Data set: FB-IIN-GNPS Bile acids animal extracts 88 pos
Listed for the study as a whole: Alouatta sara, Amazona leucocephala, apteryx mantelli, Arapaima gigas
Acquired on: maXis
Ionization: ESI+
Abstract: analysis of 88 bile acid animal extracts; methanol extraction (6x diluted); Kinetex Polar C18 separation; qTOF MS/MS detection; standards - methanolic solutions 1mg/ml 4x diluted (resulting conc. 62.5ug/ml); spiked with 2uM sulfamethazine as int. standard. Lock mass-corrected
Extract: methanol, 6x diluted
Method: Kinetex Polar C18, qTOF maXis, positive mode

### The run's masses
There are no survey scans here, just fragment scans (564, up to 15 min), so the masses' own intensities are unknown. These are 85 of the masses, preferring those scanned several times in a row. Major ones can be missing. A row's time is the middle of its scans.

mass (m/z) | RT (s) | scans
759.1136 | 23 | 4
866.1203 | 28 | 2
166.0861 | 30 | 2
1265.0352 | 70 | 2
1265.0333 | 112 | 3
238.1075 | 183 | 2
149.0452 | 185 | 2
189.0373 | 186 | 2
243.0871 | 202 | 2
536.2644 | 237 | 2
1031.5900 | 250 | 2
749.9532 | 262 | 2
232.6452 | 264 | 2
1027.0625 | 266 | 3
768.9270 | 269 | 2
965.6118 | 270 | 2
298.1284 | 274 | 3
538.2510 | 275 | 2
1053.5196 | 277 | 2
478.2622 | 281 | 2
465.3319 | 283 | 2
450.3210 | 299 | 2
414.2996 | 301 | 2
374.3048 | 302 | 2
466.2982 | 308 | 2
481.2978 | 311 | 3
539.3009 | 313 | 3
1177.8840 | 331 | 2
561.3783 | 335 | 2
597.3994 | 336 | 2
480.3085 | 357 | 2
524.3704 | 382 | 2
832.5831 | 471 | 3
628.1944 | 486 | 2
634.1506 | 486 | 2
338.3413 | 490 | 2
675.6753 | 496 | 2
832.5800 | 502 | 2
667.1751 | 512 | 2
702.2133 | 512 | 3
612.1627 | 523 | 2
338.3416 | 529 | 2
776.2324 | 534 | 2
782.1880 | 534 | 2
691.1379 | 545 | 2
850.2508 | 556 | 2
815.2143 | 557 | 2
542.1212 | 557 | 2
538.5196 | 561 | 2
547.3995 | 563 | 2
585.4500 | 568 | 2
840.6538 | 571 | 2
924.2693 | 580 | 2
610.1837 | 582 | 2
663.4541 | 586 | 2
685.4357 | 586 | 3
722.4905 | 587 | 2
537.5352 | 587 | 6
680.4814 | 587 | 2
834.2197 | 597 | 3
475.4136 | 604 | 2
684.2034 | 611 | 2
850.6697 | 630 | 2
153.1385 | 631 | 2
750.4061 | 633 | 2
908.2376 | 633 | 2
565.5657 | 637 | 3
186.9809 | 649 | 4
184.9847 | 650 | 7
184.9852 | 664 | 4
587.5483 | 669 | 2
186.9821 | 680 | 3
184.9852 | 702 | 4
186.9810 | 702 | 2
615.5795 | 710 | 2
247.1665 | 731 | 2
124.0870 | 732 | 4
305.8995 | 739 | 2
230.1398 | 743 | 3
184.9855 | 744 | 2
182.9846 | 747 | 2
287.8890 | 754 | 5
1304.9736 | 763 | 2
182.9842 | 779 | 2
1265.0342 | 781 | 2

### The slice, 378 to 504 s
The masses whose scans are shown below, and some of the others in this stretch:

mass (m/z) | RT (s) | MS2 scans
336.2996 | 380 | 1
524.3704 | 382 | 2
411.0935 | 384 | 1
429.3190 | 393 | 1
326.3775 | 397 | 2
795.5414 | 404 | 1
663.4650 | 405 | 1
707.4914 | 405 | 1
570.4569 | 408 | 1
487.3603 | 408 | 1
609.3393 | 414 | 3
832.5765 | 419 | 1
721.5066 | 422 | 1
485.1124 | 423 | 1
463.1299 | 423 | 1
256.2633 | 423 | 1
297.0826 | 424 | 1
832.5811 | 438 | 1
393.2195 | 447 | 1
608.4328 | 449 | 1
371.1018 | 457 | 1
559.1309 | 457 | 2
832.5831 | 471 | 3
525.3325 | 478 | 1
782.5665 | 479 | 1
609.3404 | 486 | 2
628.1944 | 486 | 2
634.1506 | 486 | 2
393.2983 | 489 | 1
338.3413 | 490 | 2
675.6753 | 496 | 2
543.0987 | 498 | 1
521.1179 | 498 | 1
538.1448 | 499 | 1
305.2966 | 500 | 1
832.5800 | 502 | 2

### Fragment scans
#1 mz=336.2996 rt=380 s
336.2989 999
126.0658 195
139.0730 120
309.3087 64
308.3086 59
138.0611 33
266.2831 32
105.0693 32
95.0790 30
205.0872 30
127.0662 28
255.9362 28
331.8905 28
Fragments with one fitting formula: 126.0658 C5H8N3O+, 105.0693 C8H9+. No formula scored well. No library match.

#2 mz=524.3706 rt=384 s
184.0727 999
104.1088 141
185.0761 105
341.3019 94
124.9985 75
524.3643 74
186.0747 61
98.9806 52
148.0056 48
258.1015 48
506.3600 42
The ion is C26H55NO7P+. A better scan would help confirm this. (p = 0.98).
Assigned peaks: 184.0727 C5H15NO4P+ | 506.3600 C26H53NO6P+ (H2O lost) | 524.3643 precursor

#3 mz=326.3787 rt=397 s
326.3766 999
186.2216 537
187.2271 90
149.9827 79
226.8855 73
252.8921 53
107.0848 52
Tentatively Didecyl-dimethylammonium, CCCCCCCCCC[N+](C)(C)CCCCCCCCCC or a related isomer (C22H48N, [M]+). (p = 0.62).
Assigned peaks: 186.2216 C12H28N+ (C10H20 lost) | 326.3766 precursor

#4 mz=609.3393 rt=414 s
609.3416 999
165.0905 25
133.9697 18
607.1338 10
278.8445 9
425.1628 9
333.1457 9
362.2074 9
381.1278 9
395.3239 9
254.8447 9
Ion formula probably C34H50NaO8+.

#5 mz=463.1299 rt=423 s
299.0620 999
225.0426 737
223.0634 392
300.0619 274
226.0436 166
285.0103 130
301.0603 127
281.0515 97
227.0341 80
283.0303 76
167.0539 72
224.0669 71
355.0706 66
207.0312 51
Likely siloxane background ion. (p = 0.92)

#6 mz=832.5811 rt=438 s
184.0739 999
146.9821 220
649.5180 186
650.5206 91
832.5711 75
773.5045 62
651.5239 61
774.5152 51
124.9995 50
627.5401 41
Ion formula probably C46H84NNaO8P+. (p = 0.61). Likely class: Glycerophospholipids.
Assigned peaks: 146.9821 C2H5NaO4P+

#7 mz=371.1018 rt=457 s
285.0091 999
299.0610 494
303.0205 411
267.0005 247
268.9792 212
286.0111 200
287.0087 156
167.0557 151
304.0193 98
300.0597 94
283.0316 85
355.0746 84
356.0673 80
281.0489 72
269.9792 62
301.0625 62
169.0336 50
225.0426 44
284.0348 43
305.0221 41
Likely siloxane background ion. (p = 0.95)

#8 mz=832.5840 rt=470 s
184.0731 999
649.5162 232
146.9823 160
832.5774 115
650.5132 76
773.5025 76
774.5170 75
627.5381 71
Ion formula probably C46H84NNaO8P+. (p = 0.61).
Assigned peaks: 146.9823 C2H5NaO4P+ | 832.5774 precursor

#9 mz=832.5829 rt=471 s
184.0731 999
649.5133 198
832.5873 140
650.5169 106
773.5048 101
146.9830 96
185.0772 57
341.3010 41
Ion formula probably C46H84NNaO8P+. (p = 0.61)

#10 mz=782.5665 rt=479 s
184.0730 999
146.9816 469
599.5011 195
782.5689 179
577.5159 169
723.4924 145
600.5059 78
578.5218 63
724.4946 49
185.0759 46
The ion is C42H82NNaO8P+. (p = 1.00). Likely class: Glycerophospholipids.
Assigned peaks: 146.9816 C2H5NaO4P+ | 577.5159 C35H70NaO4+ | 723.4924 C39H73NaO8P+ (C3H9N lost) | 782.5689 precursor

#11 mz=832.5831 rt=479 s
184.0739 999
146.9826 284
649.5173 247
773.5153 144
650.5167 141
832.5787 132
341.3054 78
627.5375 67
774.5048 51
Ion formula probably C46H84NNaO8P+. (p = 0.61). Likely class: Glycerophospholipids.
Assigned peaks: 341.3054 C21H41O3+ | 774.5048 C42H74NNaO8P+ (C4H10 lost) | 832.5787 precursor

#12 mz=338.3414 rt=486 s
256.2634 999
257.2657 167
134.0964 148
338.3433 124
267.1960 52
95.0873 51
Likely N-cyclohexylhexadecanamide, CCCCCCCCCCCCCCCC(=O)NC1CCCCC1 or a close isomer (C22H43NO, [M+H]+). (p = 0.73).
Assigned peaks: 256.2634 C16H34NO+ (C6H10 lost) | 338.3433 precursor

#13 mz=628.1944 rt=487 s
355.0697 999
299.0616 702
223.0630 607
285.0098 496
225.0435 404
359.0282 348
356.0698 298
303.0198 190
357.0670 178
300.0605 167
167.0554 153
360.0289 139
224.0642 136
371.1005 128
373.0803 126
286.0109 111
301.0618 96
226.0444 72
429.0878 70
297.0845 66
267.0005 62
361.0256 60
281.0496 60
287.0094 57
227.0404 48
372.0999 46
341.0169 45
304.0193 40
Likely siloxane background ion. (p = 0.95)

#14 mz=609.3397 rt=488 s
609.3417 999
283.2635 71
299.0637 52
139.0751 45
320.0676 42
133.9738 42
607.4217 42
Likely siloxane background ion. A better scan would help confirm this. (p = 0.93)

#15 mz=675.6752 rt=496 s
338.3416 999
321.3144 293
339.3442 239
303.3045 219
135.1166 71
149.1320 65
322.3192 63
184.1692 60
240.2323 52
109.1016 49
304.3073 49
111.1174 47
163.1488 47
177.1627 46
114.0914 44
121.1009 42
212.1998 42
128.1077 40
The ion is C44H87N2O2+. (p = 0.99). Likely class: Fatty Acyls.
Assigned peaks: 109.1016 C8H13+ | 111.1174 C8H15+ | 114.0914 C6H12NO+ | 121.1009 C9H13+ | 128.1077 C7H14NO+ | 135.1166 C10H15+ | 149.1320 C11H17+ | 163.1488 C12H19+ | 177.1627 C13H21+ | 184.1692 C11H22NO+ | 212.1998 C13H26NO+ | 240.2323 C15H30NO+ | 303.3045 C22H39+ | 321.3144 C22H41O+ | 338.3416 C22H44NO+

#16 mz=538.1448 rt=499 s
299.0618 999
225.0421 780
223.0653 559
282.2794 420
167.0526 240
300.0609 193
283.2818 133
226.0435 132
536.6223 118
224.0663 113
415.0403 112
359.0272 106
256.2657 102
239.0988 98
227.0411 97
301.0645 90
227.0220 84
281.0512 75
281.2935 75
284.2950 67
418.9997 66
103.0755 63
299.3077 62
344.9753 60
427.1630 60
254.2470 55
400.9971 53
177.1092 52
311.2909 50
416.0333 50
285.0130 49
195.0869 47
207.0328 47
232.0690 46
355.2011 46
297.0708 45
Likely siloxane background ion. (p = 0.95)

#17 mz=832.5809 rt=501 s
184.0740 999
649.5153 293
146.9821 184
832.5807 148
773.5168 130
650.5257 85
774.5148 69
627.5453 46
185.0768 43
Ion formula probably C46H84NNaO8P+. (p = 0.61). Likely class: Glycerophospholipids.
Assigned peaks: 146.9821 C2H5NaO4P+ | 832.5807 precursor

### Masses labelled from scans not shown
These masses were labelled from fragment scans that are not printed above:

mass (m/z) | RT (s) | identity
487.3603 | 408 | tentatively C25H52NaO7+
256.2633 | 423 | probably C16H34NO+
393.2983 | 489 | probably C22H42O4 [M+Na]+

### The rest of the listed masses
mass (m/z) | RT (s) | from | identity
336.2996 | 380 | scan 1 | no label
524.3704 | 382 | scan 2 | probably C26H55NO7P+
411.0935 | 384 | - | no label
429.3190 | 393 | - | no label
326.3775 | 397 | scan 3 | tentatively Didecyl-dimethylammonium or an isomer, C22H48N [M]+, usually a lab contaminant
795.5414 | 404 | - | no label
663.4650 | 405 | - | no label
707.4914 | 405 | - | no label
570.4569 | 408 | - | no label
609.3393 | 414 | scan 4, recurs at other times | tentatively C34H50NaO8+ (perhaps background, or a peak's tail)
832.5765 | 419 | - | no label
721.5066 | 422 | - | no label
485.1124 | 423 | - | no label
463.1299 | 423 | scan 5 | probably a siloxane background ion
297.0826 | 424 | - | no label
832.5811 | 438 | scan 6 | tentatively C46H84NNaO8P+
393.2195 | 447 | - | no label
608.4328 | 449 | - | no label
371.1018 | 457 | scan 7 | probably a siloxane background ion
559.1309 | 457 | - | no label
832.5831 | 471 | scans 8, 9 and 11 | tentatively C46H84NNaO8P+
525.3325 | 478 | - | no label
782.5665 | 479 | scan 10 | C42H82NNaO8P+
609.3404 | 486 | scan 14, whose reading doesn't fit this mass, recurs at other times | no label (perhaps background, or a peak's tail)
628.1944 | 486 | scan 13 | probably a siloxane background ion
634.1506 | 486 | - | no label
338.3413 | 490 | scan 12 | likely N-cyclohexylhexadecanamide or an isomer, C22H43NO [M+H]+, usually a lab contaminant
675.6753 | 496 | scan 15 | C44H87N2O2+
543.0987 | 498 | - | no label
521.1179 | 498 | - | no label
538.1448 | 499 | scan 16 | probably a siloxane background ion
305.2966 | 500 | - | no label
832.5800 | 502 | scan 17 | tentatively C46H84NNaO8P+